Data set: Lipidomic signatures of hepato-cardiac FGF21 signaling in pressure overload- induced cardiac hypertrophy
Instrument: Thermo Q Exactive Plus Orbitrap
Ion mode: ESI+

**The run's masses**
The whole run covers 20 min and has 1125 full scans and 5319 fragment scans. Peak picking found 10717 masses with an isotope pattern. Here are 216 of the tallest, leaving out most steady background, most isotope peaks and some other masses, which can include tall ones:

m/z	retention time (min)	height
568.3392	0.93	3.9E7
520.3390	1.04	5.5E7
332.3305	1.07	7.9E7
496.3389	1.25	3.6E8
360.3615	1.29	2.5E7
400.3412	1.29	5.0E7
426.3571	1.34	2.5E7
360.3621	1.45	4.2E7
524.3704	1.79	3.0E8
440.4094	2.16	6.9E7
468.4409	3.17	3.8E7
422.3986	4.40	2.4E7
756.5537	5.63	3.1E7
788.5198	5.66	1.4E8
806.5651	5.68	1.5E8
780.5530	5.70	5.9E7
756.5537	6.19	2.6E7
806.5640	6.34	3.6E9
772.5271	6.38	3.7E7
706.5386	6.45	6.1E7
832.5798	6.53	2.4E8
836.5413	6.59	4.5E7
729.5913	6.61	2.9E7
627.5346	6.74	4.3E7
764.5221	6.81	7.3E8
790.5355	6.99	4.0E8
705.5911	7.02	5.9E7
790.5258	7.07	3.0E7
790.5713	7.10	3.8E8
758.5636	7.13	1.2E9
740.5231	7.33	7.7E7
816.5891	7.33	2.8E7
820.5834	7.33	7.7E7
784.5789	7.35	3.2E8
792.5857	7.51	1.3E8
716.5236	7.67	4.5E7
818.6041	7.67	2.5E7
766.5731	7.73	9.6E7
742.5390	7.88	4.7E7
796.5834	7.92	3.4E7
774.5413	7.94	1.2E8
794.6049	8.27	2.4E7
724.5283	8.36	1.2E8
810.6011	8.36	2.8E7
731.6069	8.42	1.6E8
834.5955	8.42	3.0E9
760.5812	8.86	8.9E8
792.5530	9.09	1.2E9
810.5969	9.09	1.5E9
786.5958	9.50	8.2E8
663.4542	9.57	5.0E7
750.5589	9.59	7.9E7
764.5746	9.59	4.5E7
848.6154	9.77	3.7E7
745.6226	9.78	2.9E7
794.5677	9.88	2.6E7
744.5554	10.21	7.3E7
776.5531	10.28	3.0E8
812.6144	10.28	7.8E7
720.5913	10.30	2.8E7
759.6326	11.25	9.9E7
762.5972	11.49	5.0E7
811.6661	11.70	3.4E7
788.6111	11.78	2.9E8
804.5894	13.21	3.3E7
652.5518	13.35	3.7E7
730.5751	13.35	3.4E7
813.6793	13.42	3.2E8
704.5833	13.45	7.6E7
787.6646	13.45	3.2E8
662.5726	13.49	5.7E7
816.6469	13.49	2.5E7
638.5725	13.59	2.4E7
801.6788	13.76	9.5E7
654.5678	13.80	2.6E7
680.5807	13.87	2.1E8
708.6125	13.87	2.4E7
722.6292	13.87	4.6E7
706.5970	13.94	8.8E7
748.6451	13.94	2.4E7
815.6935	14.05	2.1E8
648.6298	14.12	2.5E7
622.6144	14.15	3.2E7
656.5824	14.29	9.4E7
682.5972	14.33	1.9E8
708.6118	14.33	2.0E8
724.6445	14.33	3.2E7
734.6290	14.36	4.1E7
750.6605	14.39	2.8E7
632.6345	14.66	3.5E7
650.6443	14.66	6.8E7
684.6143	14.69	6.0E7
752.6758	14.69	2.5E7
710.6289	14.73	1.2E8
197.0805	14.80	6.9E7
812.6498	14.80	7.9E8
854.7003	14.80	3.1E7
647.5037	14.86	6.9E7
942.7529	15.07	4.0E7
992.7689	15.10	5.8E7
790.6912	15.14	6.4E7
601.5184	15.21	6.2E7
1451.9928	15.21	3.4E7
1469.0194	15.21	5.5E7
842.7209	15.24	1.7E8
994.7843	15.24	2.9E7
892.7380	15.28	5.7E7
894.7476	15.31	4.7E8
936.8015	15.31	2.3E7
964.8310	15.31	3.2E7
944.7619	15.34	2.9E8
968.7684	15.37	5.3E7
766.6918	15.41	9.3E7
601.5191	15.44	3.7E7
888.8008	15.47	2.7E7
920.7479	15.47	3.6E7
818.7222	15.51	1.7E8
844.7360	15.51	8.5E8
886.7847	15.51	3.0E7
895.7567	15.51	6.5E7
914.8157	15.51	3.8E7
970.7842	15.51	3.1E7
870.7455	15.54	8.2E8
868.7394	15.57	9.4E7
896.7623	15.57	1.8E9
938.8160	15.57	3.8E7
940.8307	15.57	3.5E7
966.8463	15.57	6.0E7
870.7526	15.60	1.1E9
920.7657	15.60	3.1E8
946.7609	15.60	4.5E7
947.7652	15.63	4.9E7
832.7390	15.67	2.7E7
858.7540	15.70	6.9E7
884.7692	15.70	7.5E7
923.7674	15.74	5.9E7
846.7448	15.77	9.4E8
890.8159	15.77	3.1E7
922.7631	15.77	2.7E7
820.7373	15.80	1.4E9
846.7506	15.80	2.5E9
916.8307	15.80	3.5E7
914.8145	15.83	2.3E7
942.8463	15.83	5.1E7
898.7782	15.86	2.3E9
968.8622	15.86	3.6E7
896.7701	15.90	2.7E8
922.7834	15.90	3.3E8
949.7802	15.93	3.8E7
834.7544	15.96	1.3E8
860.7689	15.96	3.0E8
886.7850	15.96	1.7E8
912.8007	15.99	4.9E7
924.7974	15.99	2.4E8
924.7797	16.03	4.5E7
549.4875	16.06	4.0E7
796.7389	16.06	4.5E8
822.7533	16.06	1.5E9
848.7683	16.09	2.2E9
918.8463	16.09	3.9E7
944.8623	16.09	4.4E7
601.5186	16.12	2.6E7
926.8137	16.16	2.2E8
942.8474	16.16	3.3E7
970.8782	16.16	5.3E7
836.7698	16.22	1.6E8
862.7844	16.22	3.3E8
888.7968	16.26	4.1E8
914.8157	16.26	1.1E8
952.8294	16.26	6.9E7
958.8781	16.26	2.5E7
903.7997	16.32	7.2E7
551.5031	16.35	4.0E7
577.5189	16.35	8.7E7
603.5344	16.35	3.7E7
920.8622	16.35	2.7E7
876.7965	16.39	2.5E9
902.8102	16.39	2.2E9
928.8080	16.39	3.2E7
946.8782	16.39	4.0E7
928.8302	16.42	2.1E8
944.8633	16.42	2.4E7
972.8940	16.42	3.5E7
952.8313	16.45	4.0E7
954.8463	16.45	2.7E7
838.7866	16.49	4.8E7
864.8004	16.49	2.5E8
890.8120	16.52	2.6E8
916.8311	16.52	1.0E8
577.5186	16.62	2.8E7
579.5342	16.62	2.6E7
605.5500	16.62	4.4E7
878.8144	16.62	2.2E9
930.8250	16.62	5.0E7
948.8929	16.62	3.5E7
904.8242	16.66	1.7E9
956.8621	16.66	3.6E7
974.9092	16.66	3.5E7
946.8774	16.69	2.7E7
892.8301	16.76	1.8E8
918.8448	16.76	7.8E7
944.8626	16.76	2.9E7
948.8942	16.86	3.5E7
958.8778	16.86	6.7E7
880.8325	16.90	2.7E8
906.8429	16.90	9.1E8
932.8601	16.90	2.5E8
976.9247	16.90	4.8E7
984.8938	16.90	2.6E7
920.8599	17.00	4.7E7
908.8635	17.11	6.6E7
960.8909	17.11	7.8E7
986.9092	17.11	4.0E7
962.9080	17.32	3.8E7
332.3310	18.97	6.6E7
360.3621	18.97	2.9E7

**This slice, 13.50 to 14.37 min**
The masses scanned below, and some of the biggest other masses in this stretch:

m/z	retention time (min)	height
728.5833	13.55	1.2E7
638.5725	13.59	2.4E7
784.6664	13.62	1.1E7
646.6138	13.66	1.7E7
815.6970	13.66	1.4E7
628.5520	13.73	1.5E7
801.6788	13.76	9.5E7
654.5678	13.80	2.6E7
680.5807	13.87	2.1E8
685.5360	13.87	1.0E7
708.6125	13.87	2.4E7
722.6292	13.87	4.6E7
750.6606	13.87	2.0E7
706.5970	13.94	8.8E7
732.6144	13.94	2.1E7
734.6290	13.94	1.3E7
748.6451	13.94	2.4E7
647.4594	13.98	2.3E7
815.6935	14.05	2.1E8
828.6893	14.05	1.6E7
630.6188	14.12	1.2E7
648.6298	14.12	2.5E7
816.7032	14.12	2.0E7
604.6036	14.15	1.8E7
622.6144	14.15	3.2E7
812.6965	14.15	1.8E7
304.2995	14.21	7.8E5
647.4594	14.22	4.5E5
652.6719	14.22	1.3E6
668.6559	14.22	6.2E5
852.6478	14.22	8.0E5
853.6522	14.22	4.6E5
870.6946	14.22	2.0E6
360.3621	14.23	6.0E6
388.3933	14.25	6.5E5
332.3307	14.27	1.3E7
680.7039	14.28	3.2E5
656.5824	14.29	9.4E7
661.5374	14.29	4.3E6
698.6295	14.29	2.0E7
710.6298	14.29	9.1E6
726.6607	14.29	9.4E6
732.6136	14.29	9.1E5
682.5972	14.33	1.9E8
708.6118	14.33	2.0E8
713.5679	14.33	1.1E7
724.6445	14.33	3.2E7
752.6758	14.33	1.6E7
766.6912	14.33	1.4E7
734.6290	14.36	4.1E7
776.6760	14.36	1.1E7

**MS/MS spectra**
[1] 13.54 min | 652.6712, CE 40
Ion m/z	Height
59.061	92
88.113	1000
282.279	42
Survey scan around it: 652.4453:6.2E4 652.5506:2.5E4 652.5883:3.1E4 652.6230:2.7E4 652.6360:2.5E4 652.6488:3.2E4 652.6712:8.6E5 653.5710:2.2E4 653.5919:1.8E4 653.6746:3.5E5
By mass alone: 88.113 C5H14N+, 59.061 C2H7N2+. Tentative formulas, best first: C46H86N+ 0.24; C41H86N3O2+ 0.11.

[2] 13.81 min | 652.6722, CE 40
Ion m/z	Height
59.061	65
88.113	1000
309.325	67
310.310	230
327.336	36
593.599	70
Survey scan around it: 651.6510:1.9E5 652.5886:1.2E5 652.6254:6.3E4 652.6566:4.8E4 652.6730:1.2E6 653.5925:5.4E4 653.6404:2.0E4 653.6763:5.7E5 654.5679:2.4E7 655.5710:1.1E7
By mass alone: 88.113 C5H14N+, 59.061 C2H7N2+. Tentative formulas, best first: C46H86N+ 0.16.

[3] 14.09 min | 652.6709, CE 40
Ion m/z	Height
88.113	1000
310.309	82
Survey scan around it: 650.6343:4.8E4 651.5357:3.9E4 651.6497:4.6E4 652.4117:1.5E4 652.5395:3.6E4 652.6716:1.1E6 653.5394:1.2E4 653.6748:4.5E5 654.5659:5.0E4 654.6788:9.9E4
By mass alone: 88.113 C5H14N+. Tentative formulas, best first: C46H86N+ 0.26; C41H86N3O2+ 0.11.

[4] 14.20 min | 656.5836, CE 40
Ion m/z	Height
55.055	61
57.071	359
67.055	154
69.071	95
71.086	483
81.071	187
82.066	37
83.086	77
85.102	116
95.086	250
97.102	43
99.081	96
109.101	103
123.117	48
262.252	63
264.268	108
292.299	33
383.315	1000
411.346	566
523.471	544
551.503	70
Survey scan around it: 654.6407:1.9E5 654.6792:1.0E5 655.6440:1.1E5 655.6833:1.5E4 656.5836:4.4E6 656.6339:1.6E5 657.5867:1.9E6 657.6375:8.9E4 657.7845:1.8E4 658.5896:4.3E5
triacylglycerol; TG 36:0; C39H74O6; [M+NH4]+.
Annotated peaks: m/z 55.055 C4H7+; m/z 57.071 C4H9+; m/z 67.055 C5H7+; m/z 69.071 C5H9+; m/z 71.086 C5H11+; m/z 81.071 C6H9+; m/z 83.086 C6H11+; m/z 85.102 C6H13+; m/z 95.086 C7H11+; m/z 97.102 C7H13+; m/z 99.081 C6H11O+; m/z 109.101 C8H13+; m/z 123.117 C9H15+; m/z 262.252 C18H32N+; m/z 264.268 C18H34N+; m/z 383.315 C23H43O4+; m/z 411.346 C25H47O4+; m/z 523.471 C33H63O4+ (loss of C6H15NO2); m/z 551.503 C35H67O4+ (loss of C4H11NO2)

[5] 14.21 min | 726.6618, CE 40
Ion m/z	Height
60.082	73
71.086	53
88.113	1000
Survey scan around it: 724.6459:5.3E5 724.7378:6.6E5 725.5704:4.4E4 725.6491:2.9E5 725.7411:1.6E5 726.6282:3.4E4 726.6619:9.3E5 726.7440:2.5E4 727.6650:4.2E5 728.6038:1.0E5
Best ion formula, uncertain: C44H88NO6+. Confidence 0.82.
Annotated peaks: m/z 60.082 C3H10N+; m/z 71.086 C5H11+; m/z 88.113 C5H14N+

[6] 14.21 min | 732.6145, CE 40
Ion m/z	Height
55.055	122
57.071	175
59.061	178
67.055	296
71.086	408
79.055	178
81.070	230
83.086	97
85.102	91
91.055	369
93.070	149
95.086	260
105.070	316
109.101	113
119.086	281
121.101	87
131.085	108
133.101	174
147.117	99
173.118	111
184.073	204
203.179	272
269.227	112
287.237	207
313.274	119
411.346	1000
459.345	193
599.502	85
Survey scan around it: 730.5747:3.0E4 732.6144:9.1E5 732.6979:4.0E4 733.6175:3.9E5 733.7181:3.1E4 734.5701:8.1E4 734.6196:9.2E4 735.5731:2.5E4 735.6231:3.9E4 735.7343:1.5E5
triacylglycerol; TG 42:4; C45H78O6; [M+NH4]+. Only the total of carbons and double bonds is known.
Annotated peaks: m/z 55.055 C4H7+; m/z 57.071 C4H9+; m/z 67.055 C5H7+; m/z 71.086 C5H11+; m/z 79.055 C6H7+; m/z 81.070 C6H9+; m/z 83.086 C6H11+; m/z 85.102 C6H13+; m/z 91.055 C7H7+; m/z 93.070 C7H9+; m/z 95.086 C7H11+; m/z 105.070 C8H9+; m/z 109.101 C8H13+; m/z 119.086 C9H11+; m/z 121.101 C9H13+; m/z 131.085 C10H11+; m/z 133.101 C10H13+; m/z 147.117 C11H15+; m/z 173.118 C9H17O3+; m/z 203.179 C15H23+; m/z 269.227 C20H29+; m/z 287.237 C20H31O+; m/z 313.274 C19H37O3+; m/z 411.346 C25H47O4+; m/z 599.502 C39H67O4+ (loss of C6H15NO2)

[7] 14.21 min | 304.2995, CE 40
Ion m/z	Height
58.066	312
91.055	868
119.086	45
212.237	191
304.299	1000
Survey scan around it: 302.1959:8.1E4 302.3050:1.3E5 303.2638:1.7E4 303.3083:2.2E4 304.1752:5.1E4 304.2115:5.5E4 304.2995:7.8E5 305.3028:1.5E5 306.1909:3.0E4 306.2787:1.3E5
Benzododecinium, CCCCCCCCCCCC[N+](C)(C)Cc1ccccc1 or a close isomer (C21H38N, [M]+). Confidence 0.97. Class: Benzene and substituted derivatives.
Annotated peaks: m/z 58.066 C3H8N+; m/z 91.055 C7H7+; m/z 119.086 C9H11+ (loss of C12H27N); m/z 212.237 C14H30N+ (loss of C7H8); m/z 304.299 C21H38N+ precursor

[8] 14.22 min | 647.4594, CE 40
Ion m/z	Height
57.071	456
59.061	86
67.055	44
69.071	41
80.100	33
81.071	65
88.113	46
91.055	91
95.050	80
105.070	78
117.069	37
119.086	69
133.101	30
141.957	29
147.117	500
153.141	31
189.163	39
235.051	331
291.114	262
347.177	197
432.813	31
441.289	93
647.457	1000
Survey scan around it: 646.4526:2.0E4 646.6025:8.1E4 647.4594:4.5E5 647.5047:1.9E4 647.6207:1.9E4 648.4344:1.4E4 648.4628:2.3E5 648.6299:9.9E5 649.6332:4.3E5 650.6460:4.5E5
[M+H]+ of C42H63O3P; best candidate, uncertain: Irgafos 168, CC(C)(C)c1ccc(OP(Oc2ccc(C(C)(C)C)cc2C(C)(C)C)Oc2ccc(C(C)(C)C)cc2C(C)(C)C)c(C(C)(C)C)c1. Confidence 0.51.
Chance of each structure for C42H63O3P [M+H]+: Irgafos 168, CC(C)(C)c1ccc(OP(Oc2ccc(C(C)(C)C)cc2C(C)(C)C)Oc2ccc(C(C)(C)C)cc2C(C)(C)C)c(C(C)(C)C)c1: 0.51; something else: 0.49
Annotated peaks: m/z 57.071 C4H9+; m/z 67.055 C5H7+; m/z 69.071 C5H9+; m/z 81.071 C6H9+; m/z 91.055 C7H7+; m/z 105.070 C8H9+; m/z 117.069 C9H9+; m/z 119.086 C9H11+; m/z 133.101 C10H13+; m/z 147.117 C11H15+; m/z 189.163 C14H21+; m/z 235.051 C12H12O3P+; m/z 291.114 C16H20O3P+; m/z 347.177 C20H28O3P+; m/z 647.457 C42H64O3P+ precursor

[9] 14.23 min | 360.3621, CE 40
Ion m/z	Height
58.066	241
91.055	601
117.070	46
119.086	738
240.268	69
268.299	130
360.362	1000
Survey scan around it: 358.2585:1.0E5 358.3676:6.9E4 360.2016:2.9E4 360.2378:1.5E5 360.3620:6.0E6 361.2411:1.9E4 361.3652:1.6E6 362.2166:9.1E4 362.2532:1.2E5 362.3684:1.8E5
Ion C25H46N+, likely [M]+ of C25H46N; structure open. Confidence 0.97. Class: Benzene and substituted derivatives.
Chance of each structure for C25H46N [M]+: (4-ethylphenyl)methyl-dimethyl-tetradecylazanium, CCCCCCCCCCCCCC[N+](C)(C)Cc1ccc(CC)cc1: 0.49; Cetalkonium, CCCCCCCCCCCCCCCC[N+](C)(C)Cc1ccccc1: 0.13; something else: 0.38
Annotated peaks: m/z 58.066 C3H8N+; m/z 91.055 C7H7+; m/z 117.070 C9H9+; m/z 119.086 C9H11+; m/z 240.268 C16H34N+ (loss of C9H12); m/z 268.299 C18H38N+ (loss of C7H8); m/z 360.362 C25H46N+ precursor

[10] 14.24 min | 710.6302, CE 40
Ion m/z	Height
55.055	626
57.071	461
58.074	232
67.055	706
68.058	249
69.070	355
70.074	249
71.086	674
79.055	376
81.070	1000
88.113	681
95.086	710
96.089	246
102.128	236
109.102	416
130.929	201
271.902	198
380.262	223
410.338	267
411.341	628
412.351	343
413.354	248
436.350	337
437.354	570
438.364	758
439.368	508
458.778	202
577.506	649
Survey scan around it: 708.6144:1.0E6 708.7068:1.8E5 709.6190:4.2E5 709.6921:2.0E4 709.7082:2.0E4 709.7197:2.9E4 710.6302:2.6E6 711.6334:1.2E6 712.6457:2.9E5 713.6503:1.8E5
Best ion formula, uncertain: C43H84NO6+. Confidence 0.58.
Annotated peaks: m/z 55.055 C4H7+; m/z 57.071 C4H9+; m/z 67.055 C5H7+; m/z 69.070 C5H9+; m/z 71.086 C5H11+; m/z 79.055 C6H7+; m/z 81.070 C6H9+; m/z 95.086 C7H11+; m/z 109.102 C8H13+; m/z 437.354 C26H47NO4+•; m/z 577.506 C36H67NO4+•

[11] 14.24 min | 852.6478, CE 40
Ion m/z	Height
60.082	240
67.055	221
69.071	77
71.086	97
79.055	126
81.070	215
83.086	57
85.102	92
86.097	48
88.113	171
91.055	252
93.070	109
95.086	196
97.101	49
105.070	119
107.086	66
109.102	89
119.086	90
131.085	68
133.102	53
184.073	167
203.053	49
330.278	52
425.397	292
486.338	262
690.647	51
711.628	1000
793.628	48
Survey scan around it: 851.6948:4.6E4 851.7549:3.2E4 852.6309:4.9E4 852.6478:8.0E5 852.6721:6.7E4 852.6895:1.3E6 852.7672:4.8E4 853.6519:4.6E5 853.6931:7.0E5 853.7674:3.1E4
Composition C49H91NO8P+; not identified further. Confidence 0.97. Class: Glycerophospholipids.
Annotated peaks: m/z 60.082 C3H10N+; m/z 67.055 C5H7+; m/z 69.071 C5H9+; m/z 71.086 C5H11+; m/z 79.055 C6H7+; m/z 81.070 C6H9+; m/z 83.086 C6H11+; m/z 85.102 C6H13+; m/z 86.097 C5H12N+; m/z 88.113 C5H14N+; m/z 91.055 C7H7+; m/z 93.070 C7H9+; m/z 95.086 C7H11+; m/z 97.101 C7H13+; m/z 105.070 C8H9+; m/z 107.086 C8H11+; m/z 109.102 C8H13+; m/z 119.086 C9H11+; m/z 131.085 C10H11+; m/z 133.102 C10H13+; m/z 184.073 C5H15NO4P+; m/z 486.338 C26H49NO5P+; m/z 711.628 C47H83O4+ (loss of C2H8NO4P)

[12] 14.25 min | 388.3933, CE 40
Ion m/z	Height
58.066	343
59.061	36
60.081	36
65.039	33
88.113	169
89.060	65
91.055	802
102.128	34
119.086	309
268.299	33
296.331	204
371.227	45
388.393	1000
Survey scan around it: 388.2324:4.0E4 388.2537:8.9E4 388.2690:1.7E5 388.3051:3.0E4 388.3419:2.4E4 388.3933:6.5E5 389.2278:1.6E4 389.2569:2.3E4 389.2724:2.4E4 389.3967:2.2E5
Composition C27H50N+; not identified further. Confidence 1.00. Class: Benzene and substituted derivatives.
Annotated peaks: m/z 58.066 C3H8N+; m/z 60.081 C3H10N+; m/z 65.039 C5H5+; m/z 88.113 C5H14N+; m/z 91.055 C7H7+; m/z 102.128 C6H16N+; m/z 119.086 C9H11+; m/z 268.299 C18H38N+ (loss of C9H12); m/z 296.331 C20H42N+ (loss of C7H8); m/z 388.393 C27H50N+ precursor

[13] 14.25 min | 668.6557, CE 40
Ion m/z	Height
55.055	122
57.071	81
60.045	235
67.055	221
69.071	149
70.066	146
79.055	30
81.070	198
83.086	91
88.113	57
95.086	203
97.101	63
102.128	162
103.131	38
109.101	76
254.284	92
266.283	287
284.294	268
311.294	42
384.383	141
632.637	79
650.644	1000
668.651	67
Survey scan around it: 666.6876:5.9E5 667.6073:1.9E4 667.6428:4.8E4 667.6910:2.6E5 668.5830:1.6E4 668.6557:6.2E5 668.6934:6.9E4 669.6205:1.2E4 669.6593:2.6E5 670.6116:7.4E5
Ion C42H86NO4+, likely [M+H]+ of C42H85NO4; structure open. Confidence 0.98. Class: Sphingolipids.
Annotated peaks: m/z 55.055 C4H7+; m/z 57.071 C4H9+; m/z 60.045 C2H6NO+; m/z 67.055 C5H7+; m/z 69.071 C5H9+; m/z 70.066 C4H8N+; m/z 81.070 C6H9+; m/z 83.086 C6H11+; m/z 88.113 C5H14N+; m/z 95.086 C7H11+; m/z 97.101 C7H13+; m/z 102.128 C6H16N+; m/z 109.101 C8H13+; m/z 254.284 C17H36N+; m/z 284.294 C18H38NO+; m/z 311.294 C20H39O2+; m/z 384.383 C24H50NO2+; m/z 632.637 C42H82NO2+ (loss of 2 H2O); m/z 650.644 C42H84NO3+ (loss of H2O); m/z 668.651 C42H86NO4+ precursor

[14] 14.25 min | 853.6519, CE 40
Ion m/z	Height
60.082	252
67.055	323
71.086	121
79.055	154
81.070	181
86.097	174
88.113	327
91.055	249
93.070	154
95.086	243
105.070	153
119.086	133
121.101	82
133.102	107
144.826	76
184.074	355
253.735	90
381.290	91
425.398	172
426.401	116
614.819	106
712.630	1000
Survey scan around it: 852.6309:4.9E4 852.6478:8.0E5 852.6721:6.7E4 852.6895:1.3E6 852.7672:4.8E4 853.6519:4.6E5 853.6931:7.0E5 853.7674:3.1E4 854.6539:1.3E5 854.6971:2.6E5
Composition C49H91NO8P+; not identified further. Confidence 0.95. Class: Glycerophospholipids. The selected precursor is its M+1 isotope peak. The spectrum may be mixed.

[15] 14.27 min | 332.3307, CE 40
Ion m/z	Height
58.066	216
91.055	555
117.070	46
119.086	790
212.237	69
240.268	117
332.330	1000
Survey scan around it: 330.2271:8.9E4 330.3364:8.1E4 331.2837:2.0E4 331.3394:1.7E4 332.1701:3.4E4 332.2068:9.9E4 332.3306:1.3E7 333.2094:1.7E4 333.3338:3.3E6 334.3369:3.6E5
Best ion formula, uncertain: C23H42N+. Confidence 0.79.
Chance of each structure for C23H42N [M]+: dodecyl-[(4-ethylphenyl)methyl]-dimethylazanium, CCCCCCCCCCCC[N+](C)(C)Cc1ccc(CC)cc1: 0.27; Benzyl-dimethyl-tetradecylammonium, CCCCCCCCCCCCCC[N+](C)(C)Cc1ccccc1: 0.08; dodecyl-dimethyl-(1-phenylpropan-2-yl)azanium, CCCCCCCCCCCC[N+](C)(C)C(C)Cc1ccccc1: 0.06; something else: 0.59
Annotated peaks: m/z 58.066 C3H8N+; m/z 91.055 C7H7+; m/z 117.070 C9H9+; m/z 119.086 C9H11+; m/z 212.237 C14H30N+ (loss of C9H12); m/z 240.268 C16H34N+ (loss of C7H8); m/z 332.330 C23H42N+ precursor

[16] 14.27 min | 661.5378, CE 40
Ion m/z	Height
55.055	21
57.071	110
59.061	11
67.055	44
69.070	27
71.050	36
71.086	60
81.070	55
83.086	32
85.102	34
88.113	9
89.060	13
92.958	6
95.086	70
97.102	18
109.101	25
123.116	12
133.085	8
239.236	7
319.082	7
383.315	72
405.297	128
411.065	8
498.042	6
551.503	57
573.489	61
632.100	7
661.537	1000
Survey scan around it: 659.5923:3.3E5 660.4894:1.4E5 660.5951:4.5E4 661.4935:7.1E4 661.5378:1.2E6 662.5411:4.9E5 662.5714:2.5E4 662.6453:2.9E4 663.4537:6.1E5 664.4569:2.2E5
Elutes with scan 4, and the two masses fit one molecule, C39H74O6, as [M+NH4]+ there and [M+Na]+ here. That would make the ion C39H74NaO6+.
Annotated peaks: m/z 55.055 C4H7+; m/z 57.071 C4H9+; m/z 67.055 C5H7+; m/z 69.070 C5H9+; m/z 71.050 C4H7O+; m/z 71.086 C5H11+; m/z 81.070 C6H9+; m/z 83.086 C6H11+; m/z 85.102 C6H13+; m/z 95.086 C7H11+; m/z 97.102 C7H13+; m/z 109.101 C8H13+; m/z 123.116 C9H15+; m/z 405.297 C23H42NaO4+; m/z 661.537 C39H74NaO6+ precursor

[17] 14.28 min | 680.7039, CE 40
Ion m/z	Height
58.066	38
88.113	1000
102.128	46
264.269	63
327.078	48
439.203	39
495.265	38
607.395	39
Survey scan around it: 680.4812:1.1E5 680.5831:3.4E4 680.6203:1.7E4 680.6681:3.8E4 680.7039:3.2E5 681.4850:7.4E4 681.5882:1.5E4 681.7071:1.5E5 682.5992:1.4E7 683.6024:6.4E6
By mass alone: 88.113 C5H14N+. Tentative formulas, best first: C48H90N+ 0.52.

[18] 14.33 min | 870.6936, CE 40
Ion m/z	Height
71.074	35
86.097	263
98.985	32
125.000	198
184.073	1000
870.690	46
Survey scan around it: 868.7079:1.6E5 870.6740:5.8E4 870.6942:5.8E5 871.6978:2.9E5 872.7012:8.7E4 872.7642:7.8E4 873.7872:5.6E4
PC 42:2, C50H96NO8P, [M+H]+; phosphatidylcholine by its class-specific fragments.
Annotated peaks: m/z 86.097 C5H12N+; m/z 125.000 C2H6O4P+; m/z 184.073 C5H15NO4P+; m/z 870.690 C50H97NO8P+ precursor

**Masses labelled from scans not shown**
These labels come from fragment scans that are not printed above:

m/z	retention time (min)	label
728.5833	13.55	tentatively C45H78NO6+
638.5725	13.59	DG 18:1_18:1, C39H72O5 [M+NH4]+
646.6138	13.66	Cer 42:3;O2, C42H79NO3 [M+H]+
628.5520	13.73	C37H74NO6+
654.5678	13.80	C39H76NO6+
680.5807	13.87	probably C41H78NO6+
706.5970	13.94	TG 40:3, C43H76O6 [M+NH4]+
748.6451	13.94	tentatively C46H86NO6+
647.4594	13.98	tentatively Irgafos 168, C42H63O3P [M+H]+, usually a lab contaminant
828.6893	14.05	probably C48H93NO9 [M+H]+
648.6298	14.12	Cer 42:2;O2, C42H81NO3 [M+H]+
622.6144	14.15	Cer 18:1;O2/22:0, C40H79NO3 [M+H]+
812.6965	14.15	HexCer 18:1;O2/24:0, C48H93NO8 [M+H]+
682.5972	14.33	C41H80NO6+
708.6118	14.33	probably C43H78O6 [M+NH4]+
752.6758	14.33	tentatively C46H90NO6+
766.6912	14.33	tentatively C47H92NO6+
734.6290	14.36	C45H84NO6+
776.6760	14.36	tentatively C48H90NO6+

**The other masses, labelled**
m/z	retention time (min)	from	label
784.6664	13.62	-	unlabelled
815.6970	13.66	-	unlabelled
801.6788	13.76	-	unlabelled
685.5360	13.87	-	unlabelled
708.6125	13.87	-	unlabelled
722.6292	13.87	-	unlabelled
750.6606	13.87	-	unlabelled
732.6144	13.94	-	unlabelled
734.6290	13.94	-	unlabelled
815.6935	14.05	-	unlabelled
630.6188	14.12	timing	probably [M+H-H2O]+ of the molecule that gives 648.6298 (Cer 42:2;O2)
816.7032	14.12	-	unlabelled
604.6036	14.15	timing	probably [M+H-H2O]+ of the molecule that gives 622.6144 (Cer 18:1;O2/22:0)
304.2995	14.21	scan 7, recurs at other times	Benzododecinium or an isomer, C21H38N [M]+, usually a lab contaminant (perhaps background, or a peak's tail)
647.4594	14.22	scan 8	tentatively Irgafos 168, C42H63O3P [M+H]+, usually a lab contaminant
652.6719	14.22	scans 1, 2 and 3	unlabelled
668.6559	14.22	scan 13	probably C42H85NO4 [M+H]+
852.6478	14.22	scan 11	C49H91NO8P+
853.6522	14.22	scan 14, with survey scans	probably an isotope peak of 852.6478
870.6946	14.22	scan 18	PC 42:2, C50H96NO8P [M+H]+
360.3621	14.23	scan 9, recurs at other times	probably C25H46N [M]+ (perhaps background, or a peak's tail)
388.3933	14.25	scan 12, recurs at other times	C27H50N+ (perhaps background, or a peak's tail)
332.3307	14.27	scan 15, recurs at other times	tentatively C23H42N+ (perhaps background, or a peak's tail)
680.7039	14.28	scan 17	unlabelled
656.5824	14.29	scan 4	TG 36:0, C39H74O6 [M+NH4]+
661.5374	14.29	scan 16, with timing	probably [M+Na]+ of the molecule that gives 656.5824 (TG 36:0)
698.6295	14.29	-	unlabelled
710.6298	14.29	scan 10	tentatively C43H84NO6+
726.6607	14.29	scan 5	tentatively C44H88NO6+
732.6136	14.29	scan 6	TG 42:4, C45H78O6 [M+NH4]+
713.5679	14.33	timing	probably [M+Na]+ of the molecule that gives 708.6118 (C43H78O6)
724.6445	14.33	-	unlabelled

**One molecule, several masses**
- At 14.12 min, 2 masses probably come from one molecule, Cer 42:2;O2 (C42H81NO3): 648.6298 [M+H]+ and 630.6188 [M+H-H2O]+.
- At 14.15 min, 2 masses probably come from one molecule, Cer 18:1;O2/22:0 (C40H79NO3): 622.6144 [M+H]+ and 604.6036 [M+H-H2O]+.
- At 14.29 min, 2 masses probably come from one molecule, TG 36:0 (C39H74O6): 656.5824 [M+NH4]+ and 661.5374 [M+Na]+.
- At 14.33 min, 2 masses probably come from one molecule, C43H78O6: 708.6118 [M+NH4]+ and 713.5679 [M+Na]+.